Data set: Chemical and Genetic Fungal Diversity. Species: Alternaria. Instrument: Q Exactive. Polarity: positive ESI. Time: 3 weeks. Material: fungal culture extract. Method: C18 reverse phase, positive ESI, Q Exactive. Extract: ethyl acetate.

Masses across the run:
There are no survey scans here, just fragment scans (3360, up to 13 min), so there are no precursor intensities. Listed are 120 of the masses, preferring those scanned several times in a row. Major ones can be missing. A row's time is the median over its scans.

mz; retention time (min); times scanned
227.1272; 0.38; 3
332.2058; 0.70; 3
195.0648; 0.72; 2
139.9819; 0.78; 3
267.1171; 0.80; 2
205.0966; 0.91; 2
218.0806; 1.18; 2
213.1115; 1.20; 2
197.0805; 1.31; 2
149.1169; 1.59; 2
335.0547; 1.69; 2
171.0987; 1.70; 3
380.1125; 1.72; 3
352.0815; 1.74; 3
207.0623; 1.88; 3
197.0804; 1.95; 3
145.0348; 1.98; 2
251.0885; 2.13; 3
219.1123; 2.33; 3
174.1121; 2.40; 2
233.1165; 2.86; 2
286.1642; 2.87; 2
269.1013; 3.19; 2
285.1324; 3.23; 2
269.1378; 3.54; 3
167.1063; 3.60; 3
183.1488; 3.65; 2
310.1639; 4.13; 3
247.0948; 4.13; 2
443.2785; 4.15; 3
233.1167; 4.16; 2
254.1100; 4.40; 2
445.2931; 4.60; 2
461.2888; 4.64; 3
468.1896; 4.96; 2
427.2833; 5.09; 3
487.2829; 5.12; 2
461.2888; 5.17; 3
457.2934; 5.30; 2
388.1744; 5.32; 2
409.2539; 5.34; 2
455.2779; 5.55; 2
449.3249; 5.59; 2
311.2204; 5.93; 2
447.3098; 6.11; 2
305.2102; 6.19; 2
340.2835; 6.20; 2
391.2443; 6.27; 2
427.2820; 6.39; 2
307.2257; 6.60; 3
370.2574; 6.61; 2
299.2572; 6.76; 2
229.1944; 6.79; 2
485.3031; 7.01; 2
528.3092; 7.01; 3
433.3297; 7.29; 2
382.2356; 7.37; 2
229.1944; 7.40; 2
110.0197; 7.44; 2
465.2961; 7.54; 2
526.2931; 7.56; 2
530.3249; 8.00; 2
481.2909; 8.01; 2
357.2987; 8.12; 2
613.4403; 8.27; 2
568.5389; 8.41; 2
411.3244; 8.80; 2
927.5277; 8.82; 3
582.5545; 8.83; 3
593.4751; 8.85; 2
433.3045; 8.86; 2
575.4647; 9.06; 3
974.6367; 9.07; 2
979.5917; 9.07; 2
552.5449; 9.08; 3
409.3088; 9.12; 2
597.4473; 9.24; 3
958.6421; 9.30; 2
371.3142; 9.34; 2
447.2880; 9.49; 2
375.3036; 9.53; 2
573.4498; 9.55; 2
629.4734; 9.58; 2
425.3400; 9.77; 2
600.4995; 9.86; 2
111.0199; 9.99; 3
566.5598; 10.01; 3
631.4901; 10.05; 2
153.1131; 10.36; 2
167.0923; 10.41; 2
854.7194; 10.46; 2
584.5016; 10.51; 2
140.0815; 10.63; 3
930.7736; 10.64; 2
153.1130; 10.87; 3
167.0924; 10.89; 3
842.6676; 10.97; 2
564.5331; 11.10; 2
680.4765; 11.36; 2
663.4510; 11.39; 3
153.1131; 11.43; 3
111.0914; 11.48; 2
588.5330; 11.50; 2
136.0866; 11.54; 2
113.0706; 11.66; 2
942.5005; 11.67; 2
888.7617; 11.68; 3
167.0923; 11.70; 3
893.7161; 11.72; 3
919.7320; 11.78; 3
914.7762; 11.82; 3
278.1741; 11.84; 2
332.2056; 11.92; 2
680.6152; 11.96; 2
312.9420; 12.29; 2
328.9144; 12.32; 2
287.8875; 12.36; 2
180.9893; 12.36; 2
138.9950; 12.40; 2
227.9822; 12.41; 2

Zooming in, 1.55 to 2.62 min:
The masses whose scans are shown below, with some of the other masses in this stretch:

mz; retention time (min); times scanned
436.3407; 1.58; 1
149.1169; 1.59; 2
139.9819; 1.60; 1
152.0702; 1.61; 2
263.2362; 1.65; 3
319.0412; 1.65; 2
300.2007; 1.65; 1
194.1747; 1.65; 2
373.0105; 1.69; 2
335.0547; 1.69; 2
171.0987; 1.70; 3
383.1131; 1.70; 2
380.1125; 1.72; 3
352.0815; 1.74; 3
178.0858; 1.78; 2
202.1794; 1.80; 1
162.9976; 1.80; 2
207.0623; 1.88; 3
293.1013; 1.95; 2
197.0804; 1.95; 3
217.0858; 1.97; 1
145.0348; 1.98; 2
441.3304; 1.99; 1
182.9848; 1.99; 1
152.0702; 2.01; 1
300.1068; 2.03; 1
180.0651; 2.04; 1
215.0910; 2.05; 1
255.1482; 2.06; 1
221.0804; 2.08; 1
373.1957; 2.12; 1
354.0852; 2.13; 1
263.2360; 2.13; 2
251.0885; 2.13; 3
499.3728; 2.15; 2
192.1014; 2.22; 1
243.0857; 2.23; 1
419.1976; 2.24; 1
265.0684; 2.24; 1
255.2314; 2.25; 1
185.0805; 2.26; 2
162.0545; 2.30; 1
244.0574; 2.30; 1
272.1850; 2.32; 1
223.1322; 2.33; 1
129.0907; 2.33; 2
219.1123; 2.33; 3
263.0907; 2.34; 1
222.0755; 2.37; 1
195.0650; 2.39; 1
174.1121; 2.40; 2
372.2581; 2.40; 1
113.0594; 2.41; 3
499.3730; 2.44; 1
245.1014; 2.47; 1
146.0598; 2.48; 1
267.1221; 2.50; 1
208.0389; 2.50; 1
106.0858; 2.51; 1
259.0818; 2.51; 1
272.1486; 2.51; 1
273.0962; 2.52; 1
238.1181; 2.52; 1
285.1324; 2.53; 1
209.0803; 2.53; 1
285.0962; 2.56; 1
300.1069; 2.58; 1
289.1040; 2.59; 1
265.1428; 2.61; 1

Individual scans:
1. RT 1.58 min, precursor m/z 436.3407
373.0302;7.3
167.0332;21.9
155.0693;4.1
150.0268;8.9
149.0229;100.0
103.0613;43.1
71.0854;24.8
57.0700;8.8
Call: Likely formula C26H42O4 ([M+NH4]+, ion C26H46NO4+). Likely class: Benzene and substituted derivatives.
Possible structures for C26H42O4 [M+NH4]+ (probability): Dinonyl phthalate, CCCCCCCCCOC(=O)c1ccccc1C(=O)OCCCCCCCCC: 0.13; Di(2,6-dimethyl-4-heptyl) phthalate, CC(C)CC(CC(C)C)OC(=O)c1ccccc1C(=O)OC(CC(C)C)CC(C)C: 0.04; other: 0.83
Peak assignments: 57.0700 C4H9+; 71.0854 C5H11+; 149.0229 C8H5O3+; 155.0693 C8H11O3+; 167.0332 C8H7O4+

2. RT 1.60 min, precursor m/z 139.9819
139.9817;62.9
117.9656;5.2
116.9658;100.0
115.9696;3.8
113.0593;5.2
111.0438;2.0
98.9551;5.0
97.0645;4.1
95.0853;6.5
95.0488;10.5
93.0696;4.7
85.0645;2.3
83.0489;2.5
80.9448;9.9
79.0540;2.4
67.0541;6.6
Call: Unassigned.

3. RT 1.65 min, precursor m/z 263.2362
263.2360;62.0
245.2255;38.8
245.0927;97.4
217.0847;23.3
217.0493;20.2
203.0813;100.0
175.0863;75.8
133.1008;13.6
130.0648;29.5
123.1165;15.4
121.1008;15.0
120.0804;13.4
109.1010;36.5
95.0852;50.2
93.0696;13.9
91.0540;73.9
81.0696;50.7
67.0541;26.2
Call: Losses from the precursor: H2O to 245.2255. Low-mass fragments fit 133.1008 C10H13+, 123.1165 C9H15+, 109.1010 C8H13+, 95.0852 C7H11+, 93.0696 C7H9+, 91.0540 C7H7+, 81.0696 C6H9+, 67.0541 C5H7+.

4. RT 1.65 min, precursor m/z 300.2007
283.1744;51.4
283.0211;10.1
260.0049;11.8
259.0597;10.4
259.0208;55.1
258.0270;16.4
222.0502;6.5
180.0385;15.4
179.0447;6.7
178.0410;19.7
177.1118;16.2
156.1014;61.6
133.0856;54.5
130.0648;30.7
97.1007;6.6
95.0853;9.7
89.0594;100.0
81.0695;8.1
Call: Ion formula probably C12H30NO7+.
Peak assignments: 81.0695 C6H9+; 89.0594 C4H9O2+; 95.0853 C7H11+; 97.1007 C7H13+; 130.0648 C9H8N+; 133.0856 C6H13O3+; 156.1014 C8H14NO2+; 283.1744 C12H27O7+

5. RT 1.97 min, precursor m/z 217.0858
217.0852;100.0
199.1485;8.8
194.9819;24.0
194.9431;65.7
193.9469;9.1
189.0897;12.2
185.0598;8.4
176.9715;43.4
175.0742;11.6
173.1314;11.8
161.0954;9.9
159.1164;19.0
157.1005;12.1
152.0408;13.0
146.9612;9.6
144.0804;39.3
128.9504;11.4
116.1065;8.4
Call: Losses from the precursor: CH4O to 185.0598. Low-mass fragments fit 157.1005 C12H13+, 144.0804 C10H10N+.

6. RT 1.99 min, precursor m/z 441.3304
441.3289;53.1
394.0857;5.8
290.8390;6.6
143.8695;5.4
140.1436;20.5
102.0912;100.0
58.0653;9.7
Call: Likely formula C24H44N2O5 ([M+H]+, ion C24H45N2O5+).
Peak assignments: 58.0653 C3H8N+; 102.0912 C5H12NO+; 140.1436 C9H18N+; 441.3289 C24H45N2O5+ precursor

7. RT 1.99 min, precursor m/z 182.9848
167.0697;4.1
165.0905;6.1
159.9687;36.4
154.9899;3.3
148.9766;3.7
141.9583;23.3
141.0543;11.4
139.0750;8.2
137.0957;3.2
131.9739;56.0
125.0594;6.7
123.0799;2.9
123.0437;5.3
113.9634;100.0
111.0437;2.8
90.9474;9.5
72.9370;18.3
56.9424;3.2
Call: Likely iron adduct ion: FeC5H7N2O2+. This scan alone may not settle the call.

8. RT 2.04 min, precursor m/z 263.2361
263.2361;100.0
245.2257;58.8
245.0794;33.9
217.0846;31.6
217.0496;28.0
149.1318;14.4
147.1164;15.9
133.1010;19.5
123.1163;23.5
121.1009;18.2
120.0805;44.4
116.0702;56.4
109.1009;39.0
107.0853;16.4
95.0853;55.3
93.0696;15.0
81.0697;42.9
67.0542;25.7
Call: Losses from the precursor: H2O to 245.2257. Low-mass fragments fit 149.1318 C11H17+, 147.1164 C11H15+, 133.1010 C10H13+, 123.1163 C9H15+, 109.1009 C8H13+, 107.0853 C8H11+, 95.0853 C7H11+, 93.0696 C7H9+, 81.0697 C6H9+, 67.0542 C5H7+.

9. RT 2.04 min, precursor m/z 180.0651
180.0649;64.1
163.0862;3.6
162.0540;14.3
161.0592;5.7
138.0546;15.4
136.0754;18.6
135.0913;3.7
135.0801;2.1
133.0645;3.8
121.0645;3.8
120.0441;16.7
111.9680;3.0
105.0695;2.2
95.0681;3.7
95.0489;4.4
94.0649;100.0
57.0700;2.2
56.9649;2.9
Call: C9H9NO3, [M+H]+: 4-Acetamidobenzoic acid or an isomer (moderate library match). CC(=O)Nc1ccc(C(=O)O)cc1. (Benzene and substituted derivatives).
Peak assignments: 94.0649 C6H8N+; 120.0441 C7H6NO+; 136.0754 C8H10NO+; 138.0546 C7H8NO2+; 162.0540 C9H8NO2+; 180.0649 C9H10NO3+ precursor

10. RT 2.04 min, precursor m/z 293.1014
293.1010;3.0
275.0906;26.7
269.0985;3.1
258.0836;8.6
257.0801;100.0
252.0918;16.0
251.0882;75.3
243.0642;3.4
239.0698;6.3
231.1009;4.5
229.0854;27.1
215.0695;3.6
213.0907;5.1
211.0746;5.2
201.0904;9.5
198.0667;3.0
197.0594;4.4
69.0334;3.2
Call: [M+H]+ of C15H16O6; probably Altenuene, COc1cc(O)c2c(c1)C1=CC(O)C(O)CC1(C)OC2=O or a near isomer.
Possible structures for C15H16O6 [M+H]+ (probability): Altenuene, COc1cc(O)c2c(c1)C1=CC(O)C(O)CC1(C)OC2=O: 0.48; other: 0.52
Peak assignments: 197.0594 C13H9O2+; 201.0904 C13H13O2+; 211.0746 C14H11O2+; 213.0907 C14H13O2+; 229.0854 C14H13O3+; 231.1009 C14H15O3+; 239.0698 C15H11O3+; 257.0801 C15H13O4+; 275.0906 C15H15O5+; 293.1010 C15H17O6+ precursor

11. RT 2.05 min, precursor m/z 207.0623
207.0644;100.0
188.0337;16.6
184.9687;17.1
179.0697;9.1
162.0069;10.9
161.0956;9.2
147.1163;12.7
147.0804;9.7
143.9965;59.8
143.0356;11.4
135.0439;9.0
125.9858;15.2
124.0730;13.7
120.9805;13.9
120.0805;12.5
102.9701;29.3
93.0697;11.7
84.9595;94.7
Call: Low-mass fragments fit 93.0697 C7H9+.

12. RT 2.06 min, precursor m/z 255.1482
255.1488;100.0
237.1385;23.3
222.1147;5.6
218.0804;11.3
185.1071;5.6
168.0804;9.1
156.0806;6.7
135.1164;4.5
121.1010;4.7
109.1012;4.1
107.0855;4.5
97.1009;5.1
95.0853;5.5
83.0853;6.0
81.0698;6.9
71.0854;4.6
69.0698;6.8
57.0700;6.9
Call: Likely formula C16H18N2O ([M+H]+, ion C16H19N2O+). This scan alone may not settle the call.
Possible structures for C16H18N2O [M+H]+ (probability): Epoxyagroclavine, CN1CC2(C)OC2C2c3cccc4[nH]cc(c34)CC21: 0.11; other: 0.89
Peak assignments: 57.0700 C4H9+; 69.0698 C5H9+; 71.0854 C5H11+; 81.0698 C6H9+; 83.0853 C6H11+; 95.0853 C7H11+; 97.1009 C7H13+; 107.0855 C8H11+; 109.1012 C8H13+; 135.1164 C10H15+; 156.0806 C11H10N+; 168.0804 C12H10N+; 185.1071 C12H13N2+; 222.1147 C15H14N2+•; 237.1385 C16H17N2+; 255.1488 C16H19N2O+ precursor

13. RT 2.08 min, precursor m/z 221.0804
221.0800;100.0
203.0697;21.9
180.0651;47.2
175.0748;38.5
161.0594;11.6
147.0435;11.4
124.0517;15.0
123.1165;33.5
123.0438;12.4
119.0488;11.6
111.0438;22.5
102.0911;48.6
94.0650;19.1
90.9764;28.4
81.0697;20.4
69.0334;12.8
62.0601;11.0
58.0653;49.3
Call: Losses from the precursor: H2O to 203.0697, CH2O2 to 175.0748, C2H4O2 to 161.0594. Low-mass fragments fit 123.0438 C7H7O2+, 111.0438 C6H7O2+, 102.0911 C5H12NO+, 81.0697 C6H9+, 69.0334 C4H5O+, 62.0601 C2H8NO+, 58.0653 C3H8N+.

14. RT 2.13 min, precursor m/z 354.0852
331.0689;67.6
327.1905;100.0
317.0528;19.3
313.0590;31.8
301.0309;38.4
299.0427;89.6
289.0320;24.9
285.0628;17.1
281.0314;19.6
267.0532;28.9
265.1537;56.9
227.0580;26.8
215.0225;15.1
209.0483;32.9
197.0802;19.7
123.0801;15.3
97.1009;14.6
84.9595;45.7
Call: Low-mass fragments fit 123.0801 C8H11O+, 97.1009 C7H13+.

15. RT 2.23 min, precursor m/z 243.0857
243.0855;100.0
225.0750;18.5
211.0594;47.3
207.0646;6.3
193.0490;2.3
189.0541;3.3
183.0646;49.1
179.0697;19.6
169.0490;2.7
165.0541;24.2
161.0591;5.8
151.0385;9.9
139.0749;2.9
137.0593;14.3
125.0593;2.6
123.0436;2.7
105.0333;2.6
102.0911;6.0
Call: Likely formula C11H14O6 ([M+H]+, ion C11H15O6+).
Peak assignments: 105.0333 C7H5O+; 123.0436 C7H7O2+; 125.0593 C7H9O2+; 137.0593 C8H9O2+; 139.0749 C8H11O2+; 151.0385 C8H7O3+; 161.0591 C10H9O2+; 165.0541 C9H9O3+; 169.0490 C8H9O4+; 179.0697 C10H11O3+; 183.0646 C9H11O4+; 189.0541 C11H9O3+; 193.0490 C10H9O4+; 207.0646 C11H11O4+; 211.0594 C10H11O5+; 225.0750 C11H13O5+; 243.0855 C11H15O6+ precursor

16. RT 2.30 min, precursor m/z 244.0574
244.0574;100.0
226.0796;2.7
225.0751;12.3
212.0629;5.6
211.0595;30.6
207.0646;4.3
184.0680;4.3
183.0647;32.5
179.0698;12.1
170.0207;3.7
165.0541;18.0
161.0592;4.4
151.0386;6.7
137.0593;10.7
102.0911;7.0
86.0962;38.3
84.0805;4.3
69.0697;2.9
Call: The ion is C11H11NNaO4+. This ion alone may not settle the call.

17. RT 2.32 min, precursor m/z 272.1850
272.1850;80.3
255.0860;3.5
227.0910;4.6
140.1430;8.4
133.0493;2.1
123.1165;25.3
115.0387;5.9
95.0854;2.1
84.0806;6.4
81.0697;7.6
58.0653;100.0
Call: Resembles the [M+H]+ spectrum of 2,2,6,6-Tetramethyl-4-piperidinyl methacrylate (C=C(C)C(=O)OC1CC(C)(C)NC(C)(C)C1, m/z 226.1802); the precursor differs by +CH2O2. (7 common, 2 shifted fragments) That gives C14H25NO4 ([M+H]+).
Peak assignments: 58.0653 C3H8N+; 81.0697 C6H9+; 84.0806 C5H10N+; 95.0854 C7H11+; 115.0387 C5H7O3+; 123.1165 C9H15+; 140.1430 C9H18N+; 272.1850 C14H26NO4+ precursor

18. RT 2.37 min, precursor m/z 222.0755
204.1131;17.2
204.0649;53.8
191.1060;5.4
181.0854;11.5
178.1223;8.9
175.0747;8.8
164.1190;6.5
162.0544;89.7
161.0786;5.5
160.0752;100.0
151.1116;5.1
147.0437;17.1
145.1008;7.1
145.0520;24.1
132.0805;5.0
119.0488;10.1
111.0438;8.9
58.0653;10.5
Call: Likely formula C11H11NO4 ([M+H]+, ion C11H12NO4+).
Peak assignments: 58.0653 C3H8N+; 111.0438 C6H7O2+; 119.0488 C8H7O+; 132.0805 C9H10N+; 145.0520 C9H7NO+•; 147.0437 C9H7O2+; 160.0752 C10H10NO+; 162.0544 C9H8NO2+; 204.0649 C11H10NO3+

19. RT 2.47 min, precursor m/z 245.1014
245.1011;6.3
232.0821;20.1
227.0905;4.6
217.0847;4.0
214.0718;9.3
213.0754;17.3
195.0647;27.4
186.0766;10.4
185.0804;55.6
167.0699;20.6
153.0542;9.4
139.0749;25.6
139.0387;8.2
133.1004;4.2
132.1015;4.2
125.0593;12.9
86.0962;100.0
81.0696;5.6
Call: Losses from the precursor: CH4O to 213.0754, C2H4O2 to 185.0804. Low-mass fragments fit 167.0699 C9H11O3+, 153.0542 C8H9O3+, 139.0387 C7H7O3+, 125.0593 C7H9O2+, 86.0962 C5H12N+, 81.0696 C6H9+.

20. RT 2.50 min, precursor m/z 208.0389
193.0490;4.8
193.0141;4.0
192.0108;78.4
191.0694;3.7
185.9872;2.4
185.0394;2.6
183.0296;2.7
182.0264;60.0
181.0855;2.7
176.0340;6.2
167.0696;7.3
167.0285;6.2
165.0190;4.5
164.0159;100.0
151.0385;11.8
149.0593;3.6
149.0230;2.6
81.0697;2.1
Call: Likely calcium adduct ion: CaC7H10N3O2+. This scan alone may not settle the call.

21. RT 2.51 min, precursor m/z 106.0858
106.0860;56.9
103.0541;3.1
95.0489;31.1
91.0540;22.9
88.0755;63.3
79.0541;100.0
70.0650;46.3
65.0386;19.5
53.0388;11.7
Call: The ion is C4H12NO2+.

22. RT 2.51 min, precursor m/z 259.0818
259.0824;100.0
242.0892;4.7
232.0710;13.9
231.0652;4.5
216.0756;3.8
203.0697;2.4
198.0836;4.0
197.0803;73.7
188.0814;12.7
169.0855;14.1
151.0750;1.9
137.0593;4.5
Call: Ion formula probably C12H11N4O3+. This scan alone may not settle the call.

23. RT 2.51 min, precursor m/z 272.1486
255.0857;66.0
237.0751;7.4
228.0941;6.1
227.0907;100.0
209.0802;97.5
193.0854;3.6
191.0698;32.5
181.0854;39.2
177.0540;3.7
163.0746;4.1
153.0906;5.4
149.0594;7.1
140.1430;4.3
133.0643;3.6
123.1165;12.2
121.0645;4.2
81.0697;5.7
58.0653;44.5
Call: Ion formula probably C13H22NO5+.
Peak assignments: 58.0653 C3H8N+; 81.0697 C6H9+; 121.0645 C8H9O+; 123.1165 C9H15+; 140.1430 C9H18N+; 149.0594 C9H9O2+; 153.0906 C9H13O2+; 163.0746 C10H11O2+; 181.0854 C10H13O3+; 191.0698 C11H11O3+; 209.0802 C11H13O4+; 227.0907 C11H15O5+

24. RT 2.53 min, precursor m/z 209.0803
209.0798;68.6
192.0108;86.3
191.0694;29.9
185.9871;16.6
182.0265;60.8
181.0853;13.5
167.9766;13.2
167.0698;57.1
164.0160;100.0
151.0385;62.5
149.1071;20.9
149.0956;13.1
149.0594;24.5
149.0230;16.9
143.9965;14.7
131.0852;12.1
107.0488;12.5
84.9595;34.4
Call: Losses from the precursor: H2O to 191.0694, CO to 181.0853, C2H2O to 167.0698, C2H4O2 to 149.0594. Low-mass fragments fit 149.0956 C10H13O+, 131.0852 C10H11+, 107.0488 C7H7O+.

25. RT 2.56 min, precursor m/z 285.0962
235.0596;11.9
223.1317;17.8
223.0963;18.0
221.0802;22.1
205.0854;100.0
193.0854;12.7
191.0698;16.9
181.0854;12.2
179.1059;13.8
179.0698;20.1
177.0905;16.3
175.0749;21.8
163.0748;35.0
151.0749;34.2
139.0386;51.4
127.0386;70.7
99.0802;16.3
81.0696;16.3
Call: Likely formula C13H16O7 ([M+H]+, ion C13H17O7+).
Peak assignments: 81.0696 C6H9+; 99.0802 C6H11O+; 127.0386 C6H7O3+; 139.0386 C7H7O3+; 151.0749 C9H11O2+; 163.0748 C10H11O2+; 175.0749 C11H11O2+; 177.0905 C11H13O2+; 179.0698 C10H11O3+; 179.1059 C11H15O2+; 181.0854 C10H13O3+; 191.0698 C11H11O3+; 193.0854 C11H13O3+; 205.0854 C12H13O3+; 221.0802 C12H13O4+; 223.0963 C12H15O4+; 235.0596 C12H11O5+

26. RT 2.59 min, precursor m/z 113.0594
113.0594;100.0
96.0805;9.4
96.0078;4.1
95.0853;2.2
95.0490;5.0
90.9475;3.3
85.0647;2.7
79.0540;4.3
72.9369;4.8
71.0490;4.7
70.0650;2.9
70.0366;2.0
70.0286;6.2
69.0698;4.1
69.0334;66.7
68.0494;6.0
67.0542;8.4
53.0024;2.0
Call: [M+H-H2O]+ of C6H10O3; best candidate, uncertain: (Hydroxyethyl)methacrylate, C=C(C)C(=O)OCCO.
Possible structures for C6H10O3 [M+H-H2O]+ (probability): (Hydroxyethyl)methacrylate, C=C(C)C(=O)OCCO: 0.66; other: 0.34
Peak assignments: 67.0542 C5H7+; 69.0334 C4H5O+; 69.0698 C5H9+; 71.0490 C4H7O+; 85.0647 C5H9O+; 95.0490 C6H7O+; 113.0594 C6H9O2+ precursor

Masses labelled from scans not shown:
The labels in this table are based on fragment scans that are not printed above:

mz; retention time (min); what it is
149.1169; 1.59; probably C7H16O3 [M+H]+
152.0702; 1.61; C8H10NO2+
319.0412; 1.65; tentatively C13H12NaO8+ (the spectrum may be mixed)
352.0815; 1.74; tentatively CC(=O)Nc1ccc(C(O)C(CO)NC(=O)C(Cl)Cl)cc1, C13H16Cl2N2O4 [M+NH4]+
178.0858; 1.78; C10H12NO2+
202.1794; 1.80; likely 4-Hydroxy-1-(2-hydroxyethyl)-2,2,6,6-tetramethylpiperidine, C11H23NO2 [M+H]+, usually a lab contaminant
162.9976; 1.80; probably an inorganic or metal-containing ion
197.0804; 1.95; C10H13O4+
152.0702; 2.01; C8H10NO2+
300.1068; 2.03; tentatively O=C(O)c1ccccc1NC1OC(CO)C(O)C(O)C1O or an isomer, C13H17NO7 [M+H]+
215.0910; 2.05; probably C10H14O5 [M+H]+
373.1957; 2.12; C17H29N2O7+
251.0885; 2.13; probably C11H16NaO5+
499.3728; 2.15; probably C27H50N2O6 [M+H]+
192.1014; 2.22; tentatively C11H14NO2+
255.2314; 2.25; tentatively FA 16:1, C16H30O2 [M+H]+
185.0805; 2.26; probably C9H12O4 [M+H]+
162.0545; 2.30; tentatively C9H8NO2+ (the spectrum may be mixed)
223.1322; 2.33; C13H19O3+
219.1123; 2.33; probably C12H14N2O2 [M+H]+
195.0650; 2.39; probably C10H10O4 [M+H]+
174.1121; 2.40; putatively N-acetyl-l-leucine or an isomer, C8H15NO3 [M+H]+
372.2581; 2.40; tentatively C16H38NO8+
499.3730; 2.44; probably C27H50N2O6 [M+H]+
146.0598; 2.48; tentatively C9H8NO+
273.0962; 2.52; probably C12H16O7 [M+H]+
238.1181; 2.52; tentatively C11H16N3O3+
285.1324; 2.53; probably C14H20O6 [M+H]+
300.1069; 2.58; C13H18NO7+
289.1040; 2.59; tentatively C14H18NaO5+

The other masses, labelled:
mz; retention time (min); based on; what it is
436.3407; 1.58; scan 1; probably C26H42O4 [M+NH4]+
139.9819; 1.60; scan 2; unknown
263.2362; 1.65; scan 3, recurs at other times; unknown (perhaps background, or a peak's tail)
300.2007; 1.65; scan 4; tentatively C12H30NO7+
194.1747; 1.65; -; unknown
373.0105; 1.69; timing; probably [M+K]+ of the molecule that gives 352.0815 (tentatively CC(=O)Nc1ccc(C(O)C(CO)NC(=O)C(Cl)Cl)cc1)
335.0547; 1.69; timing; probably [M+H]+ of the molecule that gives 352.0815 (tentatively CC(=O)Nc1ccc(C(O)C(CO)NC(=O)C(Cl)Cl)cc1)
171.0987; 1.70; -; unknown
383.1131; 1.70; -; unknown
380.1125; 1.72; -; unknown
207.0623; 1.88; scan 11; unknown
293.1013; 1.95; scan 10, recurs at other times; likely Altenuene or an isomer, C15H16O6 [M+H]+ (perhaps background, or a peak's tail)
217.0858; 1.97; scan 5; unknown
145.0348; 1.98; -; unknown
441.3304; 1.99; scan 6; probably C24H44N2O5 [M+H]+
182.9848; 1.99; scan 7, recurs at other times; probably an iron adduct ion (perhaps background, or a peak's tail)
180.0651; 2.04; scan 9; tentatively 4-Acetamidobenzoic acid or an isomer, C9H9NO3 [M+H]+
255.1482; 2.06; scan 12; probably C16H18N2O [M+H]+
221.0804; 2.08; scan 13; unknown
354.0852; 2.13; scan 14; unknown
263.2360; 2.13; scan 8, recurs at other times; unknown (perhaps background, or a peak's tail)
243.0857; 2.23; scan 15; probably C11H14O6 [M+H]+
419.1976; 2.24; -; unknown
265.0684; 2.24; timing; probably [M+Na]+ of the molecule that gives 243.0857 (C11H14O6)
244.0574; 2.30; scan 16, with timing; probably [M+Na]+ of the molecule that gives 222.0755 (C11H11NO4)
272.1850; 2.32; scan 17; probably C14H25NO4 [M+H]+
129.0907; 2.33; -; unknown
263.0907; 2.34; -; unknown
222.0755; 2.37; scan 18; probably C11H11NO4 [M+H]+
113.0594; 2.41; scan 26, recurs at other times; tentatively (Hydroxyethyl)methacrylate, C6H10O3 [M+H-H2O]+, usually a lab contaminant (perhaps background, or a peak's tail)
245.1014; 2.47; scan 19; unknown
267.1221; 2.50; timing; probably [M+H-H2O]+ of the molecule that gives 285.1324 (C14H20O6)
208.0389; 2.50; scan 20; probably a calcium adduct ion
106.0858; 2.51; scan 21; probably C4H12NO2+
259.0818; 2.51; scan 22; tentatively C12H11N4O3+
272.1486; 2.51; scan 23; tentatively C13H22NO5+
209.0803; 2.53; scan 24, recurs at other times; unknown (perhaps background, or a peak's tail)
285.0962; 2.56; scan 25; probably C13H16O7 [M+H]+
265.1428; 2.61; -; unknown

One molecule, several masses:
- At 1.74 min, 3 masses probably come from one molecule, tentatively CC(=O)Nc1ccc(C(O)C(CO)NC(=O)C(Cl)Cl)cc1 (C13H16Cl2N2O4): 352.0815 [M+NH4]+, 335.0547 [M+H]+ and 373.0105 [M+K]+.
- At 2.23 min, 2 masses probably come from one molecule, C11H14O6: 243.0857 [M+H]+ and 265.0684 [M+Na]+.
- At 2.37 min, 2 masses probably come from one molecule, C11H11NO4: 222.0755 [M+H]+ and 244.0574 [M+Na]+.
- At 2.53 min, 2 masses probably come from one molecule, C14H20O6: 285.1324 [M+H]+ and 267.1221 [M+H-H2O]+.